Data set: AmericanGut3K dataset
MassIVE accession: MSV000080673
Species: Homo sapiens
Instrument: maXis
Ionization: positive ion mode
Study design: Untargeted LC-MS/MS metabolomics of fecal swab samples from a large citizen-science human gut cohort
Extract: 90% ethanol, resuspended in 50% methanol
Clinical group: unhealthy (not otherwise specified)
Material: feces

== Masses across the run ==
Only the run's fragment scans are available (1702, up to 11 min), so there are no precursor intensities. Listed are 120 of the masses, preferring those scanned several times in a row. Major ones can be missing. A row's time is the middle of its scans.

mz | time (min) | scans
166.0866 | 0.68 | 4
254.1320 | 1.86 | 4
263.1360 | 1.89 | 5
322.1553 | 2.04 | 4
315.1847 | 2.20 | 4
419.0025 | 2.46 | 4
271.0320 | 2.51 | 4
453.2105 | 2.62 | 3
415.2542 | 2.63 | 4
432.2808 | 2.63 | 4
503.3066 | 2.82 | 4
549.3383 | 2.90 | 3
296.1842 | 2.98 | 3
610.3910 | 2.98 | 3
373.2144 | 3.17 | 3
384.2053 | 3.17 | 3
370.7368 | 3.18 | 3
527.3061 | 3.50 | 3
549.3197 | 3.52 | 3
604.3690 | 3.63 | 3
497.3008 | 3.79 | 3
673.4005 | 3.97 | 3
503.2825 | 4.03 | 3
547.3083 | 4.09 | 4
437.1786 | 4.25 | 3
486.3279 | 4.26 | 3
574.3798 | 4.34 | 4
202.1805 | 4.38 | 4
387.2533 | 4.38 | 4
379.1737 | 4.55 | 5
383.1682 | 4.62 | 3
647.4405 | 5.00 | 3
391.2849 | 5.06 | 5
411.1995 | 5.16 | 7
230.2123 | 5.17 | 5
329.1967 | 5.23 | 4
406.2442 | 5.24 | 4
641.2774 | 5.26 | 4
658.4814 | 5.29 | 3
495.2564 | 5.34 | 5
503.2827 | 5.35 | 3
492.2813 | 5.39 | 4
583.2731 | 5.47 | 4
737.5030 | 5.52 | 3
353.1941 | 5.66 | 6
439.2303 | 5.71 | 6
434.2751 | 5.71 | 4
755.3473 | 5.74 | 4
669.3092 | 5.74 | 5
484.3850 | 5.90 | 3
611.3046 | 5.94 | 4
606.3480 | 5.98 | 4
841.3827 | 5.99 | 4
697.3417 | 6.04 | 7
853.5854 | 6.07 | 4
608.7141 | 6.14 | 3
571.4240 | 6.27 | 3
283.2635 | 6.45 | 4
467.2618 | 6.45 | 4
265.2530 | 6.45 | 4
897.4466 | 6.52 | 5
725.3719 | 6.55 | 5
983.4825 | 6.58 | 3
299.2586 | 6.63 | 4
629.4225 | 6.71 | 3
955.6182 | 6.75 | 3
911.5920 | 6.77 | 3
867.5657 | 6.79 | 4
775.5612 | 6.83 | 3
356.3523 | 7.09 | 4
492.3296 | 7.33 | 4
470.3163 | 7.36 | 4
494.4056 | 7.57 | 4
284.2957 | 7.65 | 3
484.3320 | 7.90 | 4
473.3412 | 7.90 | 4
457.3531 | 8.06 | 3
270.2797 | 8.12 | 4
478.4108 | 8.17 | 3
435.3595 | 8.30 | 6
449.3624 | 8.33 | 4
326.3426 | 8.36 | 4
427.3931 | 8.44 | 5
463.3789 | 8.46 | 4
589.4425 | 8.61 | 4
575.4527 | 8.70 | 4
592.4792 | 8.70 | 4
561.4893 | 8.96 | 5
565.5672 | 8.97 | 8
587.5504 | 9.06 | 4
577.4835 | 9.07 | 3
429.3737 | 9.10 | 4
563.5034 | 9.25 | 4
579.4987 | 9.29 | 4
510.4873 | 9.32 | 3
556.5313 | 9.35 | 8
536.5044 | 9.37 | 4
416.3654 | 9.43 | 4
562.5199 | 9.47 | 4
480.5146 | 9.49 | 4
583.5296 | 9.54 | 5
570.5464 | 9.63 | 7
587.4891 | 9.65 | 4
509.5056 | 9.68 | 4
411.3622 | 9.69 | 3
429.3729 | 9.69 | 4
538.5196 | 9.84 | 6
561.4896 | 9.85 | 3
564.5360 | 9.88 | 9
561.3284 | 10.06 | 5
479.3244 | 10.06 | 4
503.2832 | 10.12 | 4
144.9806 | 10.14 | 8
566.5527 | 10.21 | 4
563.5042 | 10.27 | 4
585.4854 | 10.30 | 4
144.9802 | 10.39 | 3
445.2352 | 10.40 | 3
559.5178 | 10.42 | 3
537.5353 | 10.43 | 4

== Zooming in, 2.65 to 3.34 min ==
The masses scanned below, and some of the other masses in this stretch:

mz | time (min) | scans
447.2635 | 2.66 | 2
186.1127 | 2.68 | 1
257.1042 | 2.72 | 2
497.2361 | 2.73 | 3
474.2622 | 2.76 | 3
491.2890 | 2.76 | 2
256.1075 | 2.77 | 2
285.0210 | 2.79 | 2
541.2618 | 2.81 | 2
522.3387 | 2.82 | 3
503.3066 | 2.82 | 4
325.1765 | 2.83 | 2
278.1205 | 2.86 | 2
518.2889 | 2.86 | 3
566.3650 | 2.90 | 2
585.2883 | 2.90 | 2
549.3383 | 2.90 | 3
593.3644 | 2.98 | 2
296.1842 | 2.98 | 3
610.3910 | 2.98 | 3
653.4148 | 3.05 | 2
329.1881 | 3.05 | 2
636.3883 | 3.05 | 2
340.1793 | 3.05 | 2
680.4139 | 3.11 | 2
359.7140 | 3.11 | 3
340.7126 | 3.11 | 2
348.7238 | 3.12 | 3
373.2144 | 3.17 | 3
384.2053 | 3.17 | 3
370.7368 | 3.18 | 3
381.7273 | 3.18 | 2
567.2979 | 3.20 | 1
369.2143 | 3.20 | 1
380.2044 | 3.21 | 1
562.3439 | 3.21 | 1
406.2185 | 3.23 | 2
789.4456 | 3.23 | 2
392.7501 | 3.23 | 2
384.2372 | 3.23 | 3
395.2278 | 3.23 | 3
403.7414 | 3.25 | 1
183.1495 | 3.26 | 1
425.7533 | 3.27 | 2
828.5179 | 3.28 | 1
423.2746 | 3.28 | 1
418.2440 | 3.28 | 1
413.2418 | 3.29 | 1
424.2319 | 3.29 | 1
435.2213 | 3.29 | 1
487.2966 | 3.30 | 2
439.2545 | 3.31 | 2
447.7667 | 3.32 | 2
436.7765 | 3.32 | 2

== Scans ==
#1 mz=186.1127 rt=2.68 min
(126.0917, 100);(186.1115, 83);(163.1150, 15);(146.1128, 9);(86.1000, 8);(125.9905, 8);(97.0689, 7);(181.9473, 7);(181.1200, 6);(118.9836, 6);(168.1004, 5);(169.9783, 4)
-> Likely formula C9H15NO3 ([M+H]+, ion C9H16NO3+). Estimated probability 0.91.
Fragment ions: 126.0917 C7H12NO+ (loss of C2H4O2); 186.1115 C9H16NO3+ precursor
Candidates for C9H15NO3 [M+H]+, with the chance of each: Bao gong teng A, CC(=O)OC1CC2NC1CCC2O, p=12%; (6-hydroxy-8-azabicyclo[3.2.1]octan-2-yl) acetate, CC(=O)OC1CCC2NC1CC2O, p=6%; other, p=82%

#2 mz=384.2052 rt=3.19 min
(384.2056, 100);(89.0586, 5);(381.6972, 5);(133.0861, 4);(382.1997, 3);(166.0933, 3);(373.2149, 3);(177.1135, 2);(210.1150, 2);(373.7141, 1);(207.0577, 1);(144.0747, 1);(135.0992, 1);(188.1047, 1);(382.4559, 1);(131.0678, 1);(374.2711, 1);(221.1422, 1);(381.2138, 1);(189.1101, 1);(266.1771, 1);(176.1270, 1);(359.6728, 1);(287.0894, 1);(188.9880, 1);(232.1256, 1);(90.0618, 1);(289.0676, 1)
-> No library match. No formula scored well. Small ions: 89.0586 C4H9O2+. Commonly read as 89.0586 (polyethylene glycol unit), though other structures fit.

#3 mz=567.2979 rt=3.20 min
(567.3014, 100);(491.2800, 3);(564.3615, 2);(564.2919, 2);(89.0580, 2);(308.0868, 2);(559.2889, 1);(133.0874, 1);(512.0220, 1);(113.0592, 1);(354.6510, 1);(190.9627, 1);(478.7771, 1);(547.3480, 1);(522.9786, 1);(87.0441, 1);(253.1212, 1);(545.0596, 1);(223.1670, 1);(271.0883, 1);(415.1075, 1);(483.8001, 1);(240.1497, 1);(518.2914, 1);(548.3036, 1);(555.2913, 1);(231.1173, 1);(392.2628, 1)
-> Ion formula C24H48NaO13+; adduct and structure open. Another ion of the same compound would help confirm this.

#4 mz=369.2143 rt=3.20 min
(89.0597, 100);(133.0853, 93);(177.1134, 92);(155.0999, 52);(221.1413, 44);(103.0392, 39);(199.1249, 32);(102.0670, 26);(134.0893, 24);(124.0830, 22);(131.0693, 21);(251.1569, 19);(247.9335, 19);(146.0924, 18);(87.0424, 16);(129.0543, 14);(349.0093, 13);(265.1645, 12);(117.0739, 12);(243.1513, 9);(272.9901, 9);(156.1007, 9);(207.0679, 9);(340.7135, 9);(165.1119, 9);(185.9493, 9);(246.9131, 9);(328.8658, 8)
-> Probably not a sample metabolite as such: magnesium adduct ion, MgC15H36NO5Cl+. Estimated probability 0.52.

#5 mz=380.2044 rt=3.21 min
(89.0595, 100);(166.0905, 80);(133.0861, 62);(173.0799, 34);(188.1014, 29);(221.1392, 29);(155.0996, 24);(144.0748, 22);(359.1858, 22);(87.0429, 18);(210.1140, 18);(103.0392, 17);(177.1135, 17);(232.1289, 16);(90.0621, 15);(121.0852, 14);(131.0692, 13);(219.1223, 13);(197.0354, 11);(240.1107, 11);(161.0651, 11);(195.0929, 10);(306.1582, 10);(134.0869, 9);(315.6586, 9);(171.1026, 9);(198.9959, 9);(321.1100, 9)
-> Probably not a sample metabolite as such: magnesium adduct ion, MgC17H30N3O5+. Estimated probability 0.62.

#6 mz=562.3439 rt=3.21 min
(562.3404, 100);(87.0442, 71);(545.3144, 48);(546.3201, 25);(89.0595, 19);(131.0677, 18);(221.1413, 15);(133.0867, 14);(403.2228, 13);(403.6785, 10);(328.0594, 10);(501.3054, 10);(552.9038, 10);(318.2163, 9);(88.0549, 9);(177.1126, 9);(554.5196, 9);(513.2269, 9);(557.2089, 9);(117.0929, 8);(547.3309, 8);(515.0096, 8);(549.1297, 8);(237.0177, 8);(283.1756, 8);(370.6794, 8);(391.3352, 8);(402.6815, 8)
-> Ion formula C24H52NO13+; adduct and structure open. This scan alone may not settle the call.

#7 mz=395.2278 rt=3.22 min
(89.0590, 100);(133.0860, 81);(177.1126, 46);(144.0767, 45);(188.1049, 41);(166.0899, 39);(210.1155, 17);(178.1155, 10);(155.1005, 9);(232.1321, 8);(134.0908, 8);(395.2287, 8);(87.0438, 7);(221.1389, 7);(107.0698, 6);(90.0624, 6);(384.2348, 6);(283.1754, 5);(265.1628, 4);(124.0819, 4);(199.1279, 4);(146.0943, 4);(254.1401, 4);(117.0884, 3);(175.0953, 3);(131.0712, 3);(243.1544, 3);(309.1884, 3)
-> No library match. No formula scored well. Small ions: 107.0698 C4H11O3+, 89.0590 C4H9O2+, 87.0438 C4H7O2+. Commonly read as 89.0590 (polyethylene glycol unit), though other structures fit.

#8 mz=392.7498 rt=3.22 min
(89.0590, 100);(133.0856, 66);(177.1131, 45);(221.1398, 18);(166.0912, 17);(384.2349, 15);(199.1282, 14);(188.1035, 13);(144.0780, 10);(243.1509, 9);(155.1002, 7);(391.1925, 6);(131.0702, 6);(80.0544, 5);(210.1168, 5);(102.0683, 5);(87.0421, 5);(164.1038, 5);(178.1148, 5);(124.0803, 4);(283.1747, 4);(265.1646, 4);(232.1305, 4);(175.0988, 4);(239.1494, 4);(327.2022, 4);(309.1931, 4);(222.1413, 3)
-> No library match. No formula scored well. Small ions: 131.0702 C6H11O3+, 89.0590 C4H9O2+. Commonly read as 89.0590 (polyethylene glycol unit), though other structures fit.

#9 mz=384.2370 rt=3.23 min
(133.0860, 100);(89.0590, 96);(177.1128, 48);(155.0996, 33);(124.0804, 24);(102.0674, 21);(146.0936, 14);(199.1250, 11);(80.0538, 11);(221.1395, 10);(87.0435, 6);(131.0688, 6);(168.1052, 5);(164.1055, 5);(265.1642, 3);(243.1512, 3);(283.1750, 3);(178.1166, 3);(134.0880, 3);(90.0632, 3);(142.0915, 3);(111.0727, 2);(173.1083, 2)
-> Likely formula C20H33NO6 ([M+H]+, ion C20H34NO6+). This scan alone may not settle the call. Estimated probability 0.72.
Fragment ions: 87.0435 C4H7O2+; 89.0590 C4H9O2+; 177.1128 C8H17O4+; 221.1395 C13H19NO2+•

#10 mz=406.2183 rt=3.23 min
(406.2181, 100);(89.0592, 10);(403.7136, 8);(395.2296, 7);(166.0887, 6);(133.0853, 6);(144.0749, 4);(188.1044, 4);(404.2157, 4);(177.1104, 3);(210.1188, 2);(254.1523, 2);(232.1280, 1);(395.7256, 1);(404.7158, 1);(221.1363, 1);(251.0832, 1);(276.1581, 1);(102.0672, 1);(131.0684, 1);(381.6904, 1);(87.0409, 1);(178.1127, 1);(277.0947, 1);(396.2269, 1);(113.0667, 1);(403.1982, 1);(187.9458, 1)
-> Appears at about the same time as scan 9, and together they fit one molecule, C20H33NO6, as [M+H]+ there and [M+Na]+ here. Going by this scan only: Probably not a sample metabolite as such: magnesium adduct ion, MgC16H35N4O4Cl+. Estimated probability 0.51.

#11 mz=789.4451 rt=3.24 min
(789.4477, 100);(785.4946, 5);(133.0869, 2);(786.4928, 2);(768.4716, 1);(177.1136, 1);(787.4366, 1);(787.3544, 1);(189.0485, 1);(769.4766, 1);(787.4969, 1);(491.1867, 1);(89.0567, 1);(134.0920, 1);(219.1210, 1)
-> Elutes with scan 9, and the two masses fit one molecule, C20H33NO6, as [M+H]+ there and [2M+Na]+ here. Without that clue: Ion formula C34H70NaO18+; adduct and structure open. Another ion of the same compound would help confirm this.

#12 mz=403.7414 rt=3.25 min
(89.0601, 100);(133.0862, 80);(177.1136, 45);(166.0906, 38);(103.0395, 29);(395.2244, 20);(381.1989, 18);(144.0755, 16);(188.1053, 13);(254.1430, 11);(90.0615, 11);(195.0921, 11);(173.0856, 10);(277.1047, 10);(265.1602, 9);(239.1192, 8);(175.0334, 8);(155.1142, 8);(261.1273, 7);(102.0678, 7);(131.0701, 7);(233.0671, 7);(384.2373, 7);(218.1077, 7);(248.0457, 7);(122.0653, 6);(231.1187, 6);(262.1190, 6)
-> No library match. No formula scored well. Small ions: 144.0755 C5H10N3O2+, 103.0395 C4H7O3+, 89.0601 C4H9O2+. Commonly read as 89.0601 (polyethylene glycol unit), though other structures fit.

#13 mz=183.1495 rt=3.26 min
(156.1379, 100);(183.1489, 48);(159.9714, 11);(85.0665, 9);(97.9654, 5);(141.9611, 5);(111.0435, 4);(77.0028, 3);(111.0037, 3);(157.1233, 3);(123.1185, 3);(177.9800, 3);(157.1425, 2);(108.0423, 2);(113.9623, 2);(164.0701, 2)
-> Likely formula C10H18N2O ([M+H]+, ion C10H19N2O+). This scan alone may not settle the call. Estimated probability 0.86.
Fragment ions: 156.1379 C9H18NO+ (loss of HCN); 183.1489 C10H19N2O+ precursor

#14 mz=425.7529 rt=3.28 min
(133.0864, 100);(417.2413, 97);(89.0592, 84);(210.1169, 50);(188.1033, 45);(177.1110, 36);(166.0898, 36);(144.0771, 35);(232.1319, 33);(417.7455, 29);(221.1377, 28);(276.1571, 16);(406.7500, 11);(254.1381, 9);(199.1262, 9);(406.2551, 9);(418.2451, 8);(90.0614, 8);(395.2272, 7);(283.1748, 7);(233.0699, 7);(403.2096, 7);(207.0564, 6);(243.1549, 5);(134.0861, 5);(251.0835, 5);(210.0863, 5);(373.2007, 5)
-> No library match. No formula scored well. Small ions: 89.0592 C4H9O2+. Commonly read as 89.0592 (polyethylene glycol unit), though other structures fit.

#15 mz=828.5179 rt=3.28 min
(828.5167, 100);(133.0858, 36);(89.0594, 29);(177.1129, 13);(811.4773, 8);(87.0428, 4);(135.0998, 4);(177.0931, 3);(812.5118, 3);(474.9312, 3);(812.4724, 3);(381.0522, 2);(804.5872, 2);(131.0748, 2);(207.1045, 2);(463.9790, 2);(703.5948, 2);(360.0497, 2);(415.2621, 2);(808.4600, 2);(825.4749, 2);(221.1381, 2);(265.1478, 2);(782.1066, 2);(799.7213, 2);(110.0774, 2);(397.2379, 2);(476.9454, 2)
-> [M+NH4]+ of C36H74O19, probably OCCOCCOCCOCCOCCOCCOCCOCCOCCOCCOCCOCCOCCOCCOCCOCCOCCOCCO. Estimated probability 0.71. Likely class: Organooxygen compounds.
Fragment ions: 89.0594 C4H9O2+ (piece *CCOCCO); 221.1381 C10H21O5+ (piece *CCOCCOCCOCCOCCO); 397.2379 C25H33O4+; 415.2621 C29H35O2+; 828.5167 C36H78NO19+ precursor
Candidates for C36H74O19 [M+NH4]+, with the chance of each: OCCOCCOCCOCCOCCOCCOCCOCCOCCOCCOCCOCCOCCOCCOCCOCCOCCOCCO, p=71%; other, p=29%

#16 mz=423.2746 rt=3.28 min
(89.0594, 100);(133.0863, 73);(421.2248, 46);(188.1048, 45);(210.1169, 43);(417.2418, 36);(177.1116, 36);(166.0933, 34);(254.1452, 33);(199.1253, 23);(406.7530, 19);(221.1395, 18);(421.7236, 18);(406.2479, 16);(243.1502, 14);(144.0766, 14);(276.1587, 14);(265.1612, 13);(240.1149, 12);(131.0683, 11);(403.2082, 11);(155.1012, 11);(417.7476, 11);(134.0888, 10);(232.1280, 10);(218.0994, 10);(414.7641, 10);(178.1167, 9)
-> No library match. No formula scored well. Losses from the precursor: NH3 to 406.2479. Small ions: 89.0594 C4H9O2+. Commonly read as 89.0594 (polyethylene glycol unit), though other structures fit.

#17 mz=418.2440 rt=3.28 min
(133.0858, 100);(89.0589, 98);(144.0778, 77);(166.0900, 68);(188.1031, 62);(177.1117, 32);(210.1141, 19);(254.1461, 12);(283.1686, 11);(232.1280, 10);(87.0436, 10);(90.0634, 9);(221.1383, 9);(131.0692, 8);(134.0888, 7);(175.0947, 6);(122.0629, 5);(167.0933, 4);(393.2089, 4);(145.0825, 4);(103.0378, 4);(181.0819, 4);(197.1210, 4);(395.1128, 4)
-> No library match. No formula scored well. Small ions: 89.0589 C4H9O2+, 87.0436 C4H7O2+. Commonly read as 89.0589 (polyethylene glycol unit), though other structures fit.

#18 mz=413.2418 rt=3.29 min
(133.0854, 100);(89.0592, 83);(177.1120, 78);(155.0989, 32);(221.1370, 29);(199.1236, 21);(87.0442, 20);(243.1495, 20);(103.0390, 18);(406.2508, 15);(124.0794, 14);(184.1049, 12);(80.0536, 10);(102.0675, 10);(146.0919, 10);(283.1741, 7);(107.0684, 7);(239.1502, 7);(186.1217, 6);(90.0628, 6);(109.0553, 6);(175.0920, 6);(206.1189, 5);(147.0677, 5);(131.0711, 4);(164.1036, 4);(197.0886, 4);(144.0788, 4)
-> Probably not a sample metabolite as such: magnesium adduct ion, MgC15H39N3O6S+. Estimated probability 0.61.

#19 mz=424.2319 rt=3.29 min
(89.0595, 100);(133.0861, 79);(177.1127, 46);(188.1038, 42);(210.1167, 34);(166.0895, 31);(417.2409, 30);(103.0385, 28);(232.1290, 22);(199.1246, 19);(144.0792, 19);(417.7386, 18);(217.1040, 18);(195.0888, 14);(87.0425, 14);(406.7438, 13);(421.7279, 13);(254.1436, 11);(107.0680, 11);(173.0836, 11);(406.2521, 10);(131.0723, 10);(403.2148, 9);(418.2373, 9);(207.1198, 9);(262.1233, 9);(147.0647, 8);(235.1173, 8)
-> Probably not a sample metabolite as such: magnesium adduct ion, MgC16H37N4O5Cl+. Estimated probability 0.66.

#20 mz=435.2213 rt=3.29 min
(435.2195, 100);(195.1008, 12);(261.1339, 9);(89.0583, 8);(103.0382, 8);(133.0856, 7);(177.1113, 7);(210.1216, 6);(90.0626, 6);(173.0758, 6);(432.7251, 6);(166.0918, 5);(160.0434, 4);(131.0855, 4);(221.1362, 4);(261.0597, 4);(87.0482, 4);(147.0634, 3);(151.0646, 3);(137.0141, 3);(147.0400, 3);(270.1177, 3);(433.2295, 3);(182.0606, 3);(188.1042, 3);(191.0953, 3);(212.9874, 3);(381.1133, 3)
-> Ion formula probably C18H36NaO10+. Another ion of the same compound would help confirm this.

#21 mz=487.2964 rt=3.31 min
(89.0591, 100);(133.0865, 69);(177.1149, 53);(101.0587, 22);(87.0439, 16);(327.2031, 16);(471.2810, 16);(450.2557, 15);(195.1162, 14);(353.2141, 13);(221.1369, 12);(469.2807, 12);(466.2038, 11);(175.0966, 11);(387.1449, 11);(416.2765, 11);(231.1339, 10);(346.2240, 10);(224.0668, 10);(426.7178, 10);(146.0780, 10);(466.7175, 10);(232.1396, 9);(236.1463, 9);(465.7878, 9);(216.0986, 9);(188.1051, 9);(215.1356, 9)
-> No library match. No formula scored well. Small ions: 89.0591 C4H9O2+, 87.0439 C4H7O2+. Commonly read as 89.0591 (polyethylene glycol unit), though other structures fit.

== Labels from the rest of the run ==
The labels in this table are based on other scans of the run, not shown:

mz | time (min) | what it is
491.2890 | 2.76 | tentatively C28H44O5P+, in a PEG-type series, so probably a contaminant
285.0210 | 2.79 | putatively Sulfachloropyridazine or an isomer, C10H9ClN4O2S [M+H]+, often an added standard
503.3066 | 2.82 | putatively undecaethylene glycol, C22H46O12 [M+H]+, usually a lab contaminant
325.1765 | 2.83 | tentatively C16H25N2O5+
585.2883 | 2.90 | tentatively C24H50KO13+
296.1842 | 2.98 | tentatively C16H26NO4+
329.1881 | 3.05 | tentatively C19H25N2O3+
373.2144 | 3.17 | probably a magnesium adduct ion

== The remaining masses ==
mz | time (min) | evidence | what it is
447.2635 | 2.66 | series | likely a PEG-type polymer or detergent, in a series with steps of C2H4O
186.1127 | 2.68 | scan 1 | probably C9H15NO3 [M+H]+
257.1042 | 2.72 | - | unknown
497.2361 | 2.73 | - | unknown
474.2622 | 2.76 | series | likely a PEG-type polymer or detergent, in a series with steps of C2H4O
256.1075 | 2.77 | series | likely a PEG-type polymer or detergent, in a series with steps of C2H4O
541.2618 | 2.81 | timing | probably [M+K]+ of the molecule that gives 503.3066 (putatively undecaethylene glycol), usually a lab contaminant
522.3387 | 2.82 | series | likely a PEG-type polymer or detergent, in a series with steps of C2H4O
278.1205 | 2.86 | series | likely a PEG-type polymer or detergent, in a series with steps of C2H4O
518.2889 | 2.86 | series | likely a PEG-type polymer or detergent, in a series with steps of C2H4O
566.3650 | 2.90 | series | likely a PEG-type polymer or detergent, in a series with steps of C2H4O
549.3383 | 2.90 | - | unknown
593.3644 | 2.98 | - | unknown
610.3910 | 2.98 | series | likely a PEG-type polymer or detergent, in a series with steps of C2H4O
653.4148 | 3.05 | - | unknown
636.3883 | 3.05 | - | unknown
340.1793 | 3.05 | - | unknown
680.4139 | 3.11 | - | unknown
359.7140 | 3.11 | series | likely a PEG-type polymer or detergent, in a series with steps of C2H4O
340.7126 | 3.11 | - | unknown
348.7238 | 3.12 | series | likely a PEG-type polymer or detergent, in a series with steps of C2H4O
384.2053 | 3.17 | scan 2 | unknown
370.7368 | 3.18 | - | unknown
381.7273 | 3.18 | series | likely a PEG-type polymer or detergent, in a series with steps of C2H4O
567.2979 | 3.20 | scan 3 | probably C24H48NaO13+
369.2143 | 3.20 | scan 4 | probably a magnesium adduct ion
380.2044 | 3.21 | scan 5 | probably a magnesium adduct ion
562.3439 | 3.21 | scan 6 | probably C24H52NO13+
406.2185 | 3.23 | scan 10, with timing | probably [M+Na]+ of the molecule that gives 384.2372 (C20H33NO6)
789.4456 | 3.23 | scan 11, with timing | probably C34H70NaO18+, though it may just be [2M+Na]+ of the molecule that gives 384.2372 (C20H33NO6)
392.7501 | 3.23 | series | likely a PEG-type polymer or detergent, in a series with steps of C2H4O
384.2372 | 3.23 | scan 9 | probably C20H33NO6 [M+H]+
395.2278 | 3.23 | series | likely a PEG-type polymer or detergent, in a series with steps of C2H4O
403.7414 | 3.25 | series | likely a PEG-type polymer or detergent, in a series with steps of C2H4O
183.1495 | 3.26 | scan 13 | probably C10H18N2O [M+H]+
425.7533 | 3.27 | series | likely a PEG-type polymer or detergent, in a series with steps of C2H4O
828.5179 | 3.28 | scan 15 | likely OCCOCCOCCOCCOCCOCCOCCOCCOCCOCCOCCOCCOCCOCCOCCOCCOCCOCCO, C36H74O19 [M+NH4]+, usually a lab contaminant
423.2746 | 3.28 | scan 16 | unknown
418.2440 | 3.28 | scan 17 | unknown
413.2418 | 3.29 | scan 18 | probably a magnesium adduct ion
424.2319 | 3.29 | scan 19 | probably a magnesium adduct ion
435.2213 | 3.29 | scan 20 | tentatively C18H36NaO10+
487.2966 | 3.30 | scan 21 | unknown
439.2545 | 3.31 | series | likely a PEG-type polymer or detergent, in a series with steps of C2H4O
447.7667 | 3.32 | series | likely a PEG-type polymer or detergent, in a series with steps of C2H4O
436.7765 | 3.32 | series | likely a PEG-type polymer or detergent, in a series with steps of C2H4O

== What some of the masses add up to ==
- At 2.82 min, 2 masses probably come from one molecule, putatively undecaethylene glycol (C22H46O12), usually a lab contaminant: 503.3066 [M+H]+ and 541.2618 [M+K]+.
- At 3.23 min, 2 masses probably come from one molecule, C20H33NO6: 384.2372 [M+H]+ and 406.2185 [M+Na]+.